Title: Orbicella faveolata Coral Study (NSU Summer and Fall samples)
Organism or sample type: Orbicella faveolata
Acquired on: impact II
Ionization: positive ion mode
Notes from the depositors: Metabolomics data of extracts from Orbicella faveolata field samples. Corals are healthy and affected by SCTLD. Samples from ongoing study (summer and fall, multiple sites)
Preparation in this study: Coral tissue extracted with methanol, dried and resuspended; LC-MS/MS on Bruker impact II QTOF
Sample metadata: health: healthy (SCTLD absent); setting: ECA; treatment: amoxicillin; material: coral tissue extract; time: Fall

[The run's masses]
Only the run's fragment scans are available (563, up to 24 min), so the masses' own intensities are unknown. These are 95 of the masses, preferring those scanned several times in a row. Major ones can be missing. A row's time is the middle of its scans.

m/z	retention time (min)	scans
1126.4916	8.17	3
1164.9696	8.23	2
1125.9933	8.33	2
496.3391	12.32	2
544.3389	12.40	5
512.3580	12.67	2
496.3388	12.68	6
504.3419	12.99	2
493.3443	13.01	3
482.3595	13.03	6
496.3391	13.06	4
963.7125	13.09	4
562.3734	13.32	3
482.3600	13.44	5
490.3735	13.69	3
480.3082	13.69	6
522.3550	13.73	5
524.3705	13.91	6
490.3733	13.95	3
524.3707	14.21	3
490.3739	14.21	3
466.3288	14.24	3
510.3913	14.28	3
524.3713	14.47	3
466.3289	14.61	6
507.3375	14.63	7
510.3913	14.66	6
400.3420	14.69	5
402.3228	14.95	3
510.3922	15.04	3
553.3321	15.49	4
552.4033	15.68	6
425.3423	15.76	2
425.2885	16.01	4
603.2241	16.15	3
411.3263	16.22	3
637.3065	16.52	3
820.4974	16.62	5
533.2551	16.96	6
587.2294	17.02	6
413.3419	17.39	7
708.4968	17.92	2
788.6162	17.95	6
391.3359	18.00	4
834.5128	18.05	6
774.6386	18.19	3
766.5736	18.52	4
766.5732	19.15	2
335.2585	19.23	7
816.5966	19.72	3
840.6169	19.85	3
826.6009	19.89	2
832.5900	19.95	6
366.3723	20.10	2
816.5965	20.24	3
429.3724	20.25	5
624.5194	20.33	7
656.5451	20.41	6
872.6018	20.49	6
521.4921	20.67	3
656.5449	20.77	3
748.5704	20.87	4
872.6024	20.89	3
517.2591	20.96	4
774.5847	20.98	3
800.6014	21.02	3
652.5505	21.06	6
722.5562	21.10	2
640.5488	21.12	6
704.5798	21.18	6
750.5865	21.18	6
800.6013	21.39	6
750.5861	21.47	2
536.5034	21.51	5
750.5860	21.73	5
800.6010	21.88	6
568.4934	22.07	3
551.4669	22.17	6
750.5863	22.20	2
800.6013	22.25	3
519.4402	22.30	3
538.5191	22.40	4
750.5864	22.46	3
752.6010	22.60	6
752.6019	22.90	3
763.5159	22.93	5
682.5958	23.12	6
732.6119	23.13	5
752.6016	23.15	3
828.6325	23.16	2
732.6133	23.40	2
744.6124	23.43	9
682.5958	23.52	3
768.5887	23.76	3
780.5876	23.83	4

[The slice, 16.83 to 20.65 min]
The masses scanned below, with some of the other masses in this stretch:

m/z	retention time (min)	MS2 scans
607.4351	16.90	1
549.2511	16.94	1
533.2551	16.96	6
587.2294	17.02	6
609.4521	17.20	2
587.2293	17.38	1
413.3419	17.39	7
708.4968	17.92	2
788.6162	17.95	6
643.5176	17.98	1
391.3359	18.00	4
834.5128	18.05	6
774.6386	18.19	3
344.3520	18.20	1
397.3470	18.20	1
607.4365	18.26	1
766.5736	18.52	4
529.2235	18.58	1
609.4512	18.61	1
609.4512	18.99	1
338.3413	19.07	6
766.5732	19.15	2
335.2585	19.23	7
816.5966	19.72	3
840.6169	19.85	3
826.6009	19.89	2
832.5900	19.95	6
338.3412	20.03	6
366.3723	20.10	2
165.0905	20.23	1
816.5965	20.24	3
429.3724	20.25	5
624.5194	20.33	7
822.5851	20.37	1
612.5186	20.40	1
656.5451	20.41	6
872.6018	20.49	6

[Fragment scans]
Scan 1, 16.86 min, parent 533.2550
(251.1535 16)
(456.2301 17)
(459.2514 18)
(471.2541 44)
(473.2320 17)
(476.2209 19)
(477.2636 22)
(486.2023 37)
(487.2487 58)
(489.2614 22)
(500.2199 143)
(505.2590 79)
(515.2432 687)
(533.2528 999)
C33H33N4O3+; most likely C33H32N4O3 as [M+H]+. No structure assigned. Confidence 0.80. Likely class: Tetrapyrroles and derivatives.
Peaks:
471.2541: C32H31N4+ (loss of CH2O3)
487.2487: C32H31N4O+ (loss of CH2O2)
500.2199: C32H28N4O2+•
505.2590: C32H33N4O2+ (loss of CO)
515.2432: C33H31N4O2+ (loss of H2O)
533.2528: C33H33N4O3+ precursor

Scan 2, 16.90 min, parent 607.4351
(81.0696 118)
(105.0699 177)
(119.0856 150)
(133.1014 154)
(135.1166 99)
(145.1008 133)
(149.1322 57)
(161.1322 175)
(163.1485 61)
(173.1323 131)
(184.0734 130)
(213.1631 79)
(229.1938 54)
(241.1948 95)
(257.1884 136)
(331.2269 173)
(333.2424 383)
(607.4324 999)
Ranked ion formulas (unconfirmed): C39H59O5+, score 0.42. Fragments with one fitting formula: 173.1323 C13H17+, 163.1485 C12H19+, 161.1322 C12H17+, 149.1322 C11H17+, 145.1008 C11H13+, 135.1166 C10H15+, 133.1014 C10H13+, 119.0856 C9H11+, 105.0699 C8H9+, 81.0696 C6H9+.

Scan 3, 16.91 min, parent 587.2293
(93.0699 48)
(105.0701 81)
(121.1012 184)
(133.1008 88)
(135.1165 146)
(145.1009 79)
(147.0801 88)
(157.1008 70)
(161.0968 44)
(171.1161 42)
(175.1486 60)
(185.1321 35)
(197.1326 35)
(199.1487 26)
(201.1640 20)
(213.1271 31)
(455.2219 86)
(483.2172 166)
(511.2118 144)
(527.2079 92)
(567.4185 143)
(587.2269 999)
Best ion formula, uncertain: C25H40NaO14+. A better scan would help confirm this. Confidence 0.72.
Peaks:
93.0699: C7H9+
105.0701: C8H9+
121.1012: C9H13+
133.1008: C10H13+
135.1165: C10H15+
145.1009: C11H13+
147.0801: C10H11O+
157.1008: C12H13+
171.1161: C13H15+
175.1486: C13H19+
185.1321: C14H17+
197.1326: C15H17+
199.1487: C15H19+
201.1640: C15H21+
213.1271: C15H17O+
455.2219: C21H36NaO9+
483.2172: C22H36NaO10+
511.2118: C23H36NaO11+ (loss of C2H4O3)
527.2079: C23H36NaO12+ (loss of C2H4O2)
587.2269: C25H40NaO14+ precursor

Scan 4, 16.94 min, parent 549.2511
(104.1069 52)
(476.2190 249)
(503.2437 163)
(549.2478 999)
Best ion formula, uncertain: C33H33N4O4+. A better scan would help confirm this. Confidence 0.65.
Peaks:
104.1069: C5H14NO+
476.2190: C32H30NO3+ (loss of CH3N3O)
503.2437: C32H31N4O2+ (loss of CH2O2)
549.2478: C33H33N4O4+ precursor
Chance of each structure for C33H32N4O4 [M+H]+:
C=Cc1c(C)c2cc3nc4c5c6nc(cc7[nH]c(cc1[nH]2)c(C)c7CC)C(C)=C6C(=O)OC5(O)C(=O)CCC4C3C, p=14%
none of these, p=86%

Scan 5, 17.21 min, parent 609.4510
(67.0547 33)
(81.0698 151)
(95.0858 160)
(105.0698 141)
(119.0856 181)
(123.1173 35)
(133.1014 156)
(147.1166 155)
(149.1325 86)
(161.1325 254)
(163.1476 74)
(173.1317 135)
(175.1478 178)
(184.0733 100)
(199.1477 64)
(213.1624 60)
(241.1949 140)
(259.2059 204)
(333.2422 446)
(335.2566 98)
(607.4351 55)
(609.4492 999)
Best ion formula, uncertain: C39H61O5+.
Peaks:
67.0547: C5H7+
81.0698: C6H9+
95.0858: C7H11+
105.0698: C8H9+
119.0856: C9H11+
123.1173: C9H15+
133.1014: C10H13+
147.1166: C11H15+
149.1325: C11H17+
161.1325: C12H17+
163.1476: C12H19+
173.1317: C13H17+
175.1478: C13H19+
199.1477: C15H19+
213.1624: C16H21+
241.1949: C18H25+
259.2059: C18H27O+
333.2422: C21H33O3+
335.2566: C21H35O3+
609.4492: C39H61O5+ precursor

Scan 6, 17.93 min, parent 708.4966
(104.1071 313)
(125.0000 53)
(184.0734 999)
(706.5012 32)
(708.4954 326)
A weak lead: LPC 32:6, C40H70NO7P, [M+H]+. Confidence 0.66.
Peaks:
104.1071: C5H14NO+
125.0000: C2H6O4P+
184.0734: C5H15NO4P+
708.4954: C40H71NO7P+ precursor

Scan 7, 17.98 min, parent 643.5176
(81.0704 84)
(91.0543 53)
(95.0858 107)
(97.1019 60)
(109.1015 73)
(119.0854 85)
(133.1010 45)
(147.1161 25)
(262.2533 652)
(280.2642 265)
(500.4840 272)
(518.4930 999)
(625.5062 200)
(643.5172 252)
C36H72N2O5P+; most likely C36H71N2O5P as [M+H]+. No structure assigned. Confidence 0.73.
Peaks:
81.0704: C6H9+
91.0543: C7H7+
95.0858: C7H11+
97.1019: C7H13+
109.1015: C8H13+
119.0854: C9H11+
133.1010: C10H13+
262.2533: C18H32N+
280.2642: C18H34NO+
500.4840: C34H62NO+
518.4930: C34H64NO2+
625.5062: C36H70N2O4P+ (loss of H2O)
643.5172: C36H72N2O5P+ precursor
Chance of each structure for C36H71N2O5P [M+H]+:
CCCCCCCCCC=CCCC=CC(O)C(COP(=O)(O)CCN)NC(=O)CCCCCCCCCCCCCCC, p=57%
none of these, p=43%

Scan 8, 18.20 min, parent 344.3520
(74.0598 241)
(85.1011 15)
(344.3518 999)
C21H46NO2+; most likely C21H45NO2 as [M+H]+. No structure assigned. Confidence 0.99.
Peaks:
74.0598: C3H8NO+
85.1011: C6H13+
344.3518: C21H46NO2+ precursor
Chance of each structure for C21H45NO2 [M+H]+:
1-amino-3-octadecoxypropan-2-ol, CCCCCCCCCCCCCCCCCCOCC(O)CN, p=11%
2-amino-3-octadecoxypropan-1-ol, CCCCCCCCCCCCCCCCCCOCC(N)CO, p=4%
none of these, p=85%

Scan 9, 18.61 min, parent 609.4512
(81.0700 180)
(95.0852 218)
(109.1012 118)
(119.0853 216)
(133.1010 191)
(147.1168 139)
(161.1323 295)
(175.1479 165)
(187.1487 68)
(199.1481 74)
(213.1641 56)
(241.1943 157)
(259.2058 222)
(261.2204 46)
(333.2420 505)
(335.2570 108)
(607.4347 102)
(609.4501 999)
Best ion formula, uncertain: C39H61O5+.
Peaks:
81.0700: C6H9+
95.0852: C7H11+
109.1012: C8H13+
119.0853: C9H11+
133.1010: C10H13+
147.1168: C11H15+
161.1323: C12H17+
175.1479: C13H19+
187.1487: C14H19+
199.1481: C15H19+
213.1641: C16H21+
241.1943: C18H25+
259.2058: C18H27O+
261.2204: C18H29O+
333.2420: C21H33O3+
335.2570: C21H35O3+
609.4501: C39H61O5+ precursor

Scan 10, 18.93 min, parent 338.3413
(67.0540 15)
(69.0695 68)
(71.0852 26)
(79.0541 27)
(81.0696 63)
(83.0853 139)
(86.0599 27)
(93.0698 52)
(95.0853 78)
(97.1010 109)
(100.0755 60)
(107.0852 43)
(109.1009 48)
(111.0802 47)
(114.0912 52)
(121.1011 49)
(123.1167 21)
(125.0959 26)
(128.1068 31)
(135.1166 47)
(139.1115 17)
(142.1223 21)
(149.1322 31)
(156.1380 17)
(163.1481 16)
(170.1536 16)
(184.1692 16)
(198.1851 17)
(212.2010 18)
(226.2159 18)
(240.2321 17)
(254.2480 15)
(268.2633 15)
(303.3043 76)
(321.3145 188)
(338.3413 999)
C22H44NO+; most likely C22H43NO as [M+H]+. No structure assigned. Confidence 0.95. Likely class: Fatty Acyls.
Peaks:
67.0540: C5H7+
69.0695: C5H9+
71.0852: C5H11+
79.0541: C6H7+
81.0696: C6H9+
83.0853: C6H11+
86.0599: C4H8NO+
93.0698: C7H9+
95.0853: C7H11+
97.1010: C7H13+
100.0755: C5H10NO+
107.0852: C8H11+
109.1009: C8H13+
111.0802: C7H11O+
114.0912: C6H12NO+
121.1011: C9H13+
123.1167: C9H15+
125.0959: C8H13O+
128.1068: C7H14NO+
135.1166: C10H15+
139.1115: C9H15O+
142.1223: C8H16NO+
149.1322: C11H17+
156.1380: C9H18NO+
163.1481: C12H19+
170.1536: C10H20NO+
184.1692: C11H22NO+
198.1851: C12H24NO+
212.2010: C13H26NO+
226.2159: C14H28NO+
240.2321: C15H30NO+ (loss of C7H14)
254.2480: C16H32NO+ (loss of C6H12)
268.2633: C17H34NO+ (loss of C5H10)
303.3043: C22H39+ (loss of H2O + NH3)
321.3145: C22H41O+ (loss of NH3)
338.3413: C22H44NO+ precursor

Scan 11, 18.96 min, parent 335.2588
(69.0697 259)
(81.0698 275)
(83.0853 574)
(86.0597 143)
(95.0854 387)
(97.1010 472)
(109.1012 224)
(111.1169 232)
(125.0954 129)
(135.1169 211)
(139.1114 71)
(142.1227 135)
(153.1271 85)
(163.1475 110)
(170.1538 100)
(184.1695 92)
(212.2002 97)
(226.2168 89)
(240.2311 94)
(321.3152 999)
The ion is C21H35O3+. A better scan would help confirm this. Confidence 0.97.
Peaks:
69.0697: C5H9+
81.0698: C6H9+
83.0853: C6H11+
95.0854: C7H11+
97.1010: C7H13+
109.1012: C8H13+
111.1169: C8H15+
125.0954: C8H13O+
135.1169: C10H15+
139.1114: C9H15O+
153.1271: C10H17O+
163.1475: C12H19+
Chance of each structure for C21H34O3 [M+H]+:
3-[(Z)-hexadec-7-enyl]-4-methylfuran-2,5-dione, CCCCCCCCC=CCCCCCCC1=C(C)C(=O)OC1=O, p=6%
CCCC(C)CC(C)CC(C)C=C(C)c1oc(=O)c(C)c(O)c1C, p=5%
none of these, p=89%

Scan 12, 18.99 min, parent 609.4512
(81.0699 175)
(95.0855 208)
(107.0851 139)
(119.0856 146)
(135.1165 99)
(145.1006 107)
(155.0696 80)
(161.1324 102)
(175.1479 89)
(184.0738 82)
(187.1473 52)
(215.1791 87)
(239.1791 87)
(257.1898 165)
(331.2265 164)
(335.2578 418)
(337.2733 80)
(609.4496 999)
Best ion formula, uncertain: C39H61O5+.
Peaks:
81.0699: C6H9+
95.0855: C7H11+
107.0851: C8H11+
119.0856: C9H11+
135.1165: C10H15+
145.1006: C11H13+
155.0696: C8H11O3+
161.1324: C12H17+
175.1479: C13H19+
187.1473: C14H19+
215.1791: C16H23+
239.1791: C18H23+
257.1898: C18H25O+
331.2265: C21H31O3+
335.2578: C21H35O3+
337.2733: C21H37O3+
609.4496: C39H61O5+ precursor

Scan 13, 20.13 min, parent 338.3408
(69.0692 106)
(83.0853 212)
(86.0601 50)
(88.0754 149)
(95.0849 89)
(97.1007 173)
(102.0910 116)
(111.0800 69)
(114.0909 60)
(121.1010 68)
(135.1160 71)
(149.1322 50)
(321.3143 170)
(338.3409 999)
A weak lead: FA 22:1 amide, C22H43NO, [M+H]+. Confidence 0.55.
Peaks:
69.0692: C5H9+
83.0853: C6H11+
86.0601: C4H8NO+
88.0754: C4H10NO+
95.0849: C7H11+
97.1007: C7H13+
102.0910: C5H12NO+
111.0800: C7H11O+
114.0909: C6H12NO+
121.1010: C9H13+
135.1160: C10H15+
149.1322: C11H17+
321.3143: C22H41O+ (loss of NH3)
338.3409: C22H44NO+ precursor

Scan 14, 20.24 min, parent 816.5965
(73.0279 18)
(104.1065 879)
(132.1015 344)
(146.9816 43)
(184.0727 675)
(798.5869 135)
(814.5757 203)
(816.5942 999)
Neutral losses: H2O to 798.5869. Fragments with one fitting formula: 104.1065 C5H14NO+.

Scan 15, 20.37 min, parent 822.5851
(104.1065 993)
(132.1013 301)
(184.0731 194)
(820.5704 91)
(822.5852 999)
Best ion formula, uncertain: C50H80NO8+.
Peaks:
104.1065: C5H14NO+
132.1013: C6H14NO2+
822.5852: C50H80NO8+ precursor

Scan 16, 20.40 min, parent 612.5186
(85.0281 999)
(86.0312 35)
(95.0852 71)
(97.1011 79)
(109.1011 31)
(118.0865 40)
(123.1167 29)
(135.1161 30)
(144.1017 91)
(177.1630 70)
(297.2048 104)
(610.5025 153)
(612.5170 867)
Ranked ion formulas (unconfirmed): C36H70NO6+, score 0.84. Under C36H70NO6+: assigned product ions: 297.2048 C17H29O4+, 177.1630 C13H21+, 97.1011 C7H13+, 95.0852 C7H11+, 85.0281 C4H5O2+.

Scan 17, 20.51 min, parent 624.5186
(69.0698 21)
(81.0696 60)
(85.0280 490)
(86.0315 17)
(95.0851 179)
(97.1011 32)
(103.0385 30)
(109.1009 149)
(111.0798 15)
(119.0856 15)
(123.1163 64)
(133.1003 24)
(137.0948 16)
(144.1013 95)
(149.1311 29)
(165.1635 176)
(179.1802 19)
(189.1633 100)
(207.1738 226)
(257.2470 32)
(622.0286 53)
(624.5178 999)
Ranked ion formulas (unconfirmed): C37H70NO6+, score 0.69. Under C37H70NO6+: fragment formulas: 257.2470 C16H33O2+, 207.1738 C14H23O+, 189.1633 C14H21+, 165.1635 C12H21+, 133.1003 C10H13+, 123.1163 C9H15+, 109.1009 C8H13+, 103.0385 C4H7O3+, 97.1011 C7H13+, 95.0851 C7H11+, 85.0280 C4H5O2+, 81.0696 C6H9+, 69.0698 C5H9+.

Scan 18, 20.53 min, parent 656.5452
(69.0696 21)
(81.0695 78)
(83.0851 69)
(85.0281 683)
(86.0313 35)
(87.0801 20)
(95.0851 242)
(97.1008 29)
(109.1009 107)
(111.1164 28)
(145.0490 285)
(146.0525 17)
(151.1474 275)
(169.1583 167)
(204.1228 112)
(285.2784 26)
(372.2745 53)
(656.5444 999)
Fragments with one fitting formula: 151.1474 C11H19+, 109.1009 C8H13+, 95.0851 C7H11+, 85.0281 C4H5O2+, 83.0851 C6H11+, 81.0695 C6H9+.

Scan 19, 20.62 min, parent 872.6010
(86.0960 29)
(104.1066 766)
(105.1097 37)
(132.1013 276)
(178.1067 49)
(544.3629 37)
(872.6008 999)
Best ion formula, uncertain: C54H82NO8+.
Peaks:
104.1066: C5H14NO+
132.1013: C6H14NO2+
178.1067: C7H16NO4+
544.3629: C32H50NO6+
872.6008: C54H82NO8+ precursor

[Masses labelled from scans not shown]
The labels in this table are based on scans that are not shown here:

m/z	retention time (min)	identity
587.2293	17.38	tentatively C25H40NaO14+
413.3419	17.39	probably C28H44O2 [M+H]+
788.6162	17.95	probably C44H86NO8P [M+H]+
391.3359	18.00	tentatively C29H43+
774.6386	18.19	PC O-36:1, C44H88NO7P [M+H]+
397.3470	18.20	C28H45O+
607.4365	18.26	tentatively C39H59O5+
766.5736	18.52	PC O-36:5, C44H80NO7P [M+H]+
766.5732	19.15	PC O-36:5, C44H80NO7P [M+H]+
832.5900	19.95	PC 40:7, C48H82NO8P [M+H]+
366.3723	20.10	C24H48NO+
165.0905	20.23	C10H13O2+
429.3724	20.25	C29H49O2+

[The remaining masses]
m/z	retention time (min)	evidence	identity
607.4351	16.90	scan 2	no label
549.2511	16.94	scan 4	tentatively C33H33N4O4+
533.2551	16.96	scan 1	probably C33H32N4O3 [M+H]+
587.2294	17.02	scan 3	tentatively C25H40NaO14+
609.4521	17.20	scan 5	tentatively C39H61O5+
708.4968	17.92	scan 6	tentatively LPC 32:6, C40H70NO7P [M+H]+
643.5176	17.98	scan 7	probably C36H71N2O5P [M+H]+
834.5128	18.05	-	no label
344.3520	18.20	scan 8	probably C21H45NO2 [M+H]+
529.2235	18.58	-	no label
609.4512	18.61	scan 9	tentatively C39H61O5+
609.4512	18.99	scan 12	tentatively C39H61O5+
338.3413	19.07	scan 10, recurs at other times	probably C22H43NO [M+H]+ (perhaps background, or a peak's tail)
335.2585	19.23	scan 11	probably C21H35O3+
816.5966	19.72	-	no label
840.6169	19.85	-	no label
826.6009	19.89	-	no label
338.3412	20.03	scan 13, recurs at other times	tentatively FA 22:1 amide, C22H43NO [M+H]+, usually a lab contaminant (perhaps background, or a peak's tail)
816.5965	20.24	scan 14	no label
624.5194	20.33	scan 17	no label
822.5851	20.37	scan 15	tentatively C50H80NO8+
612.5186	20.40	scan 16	no label
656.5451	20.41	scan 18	no label
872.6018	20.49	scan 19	tentatively C54H82NO8+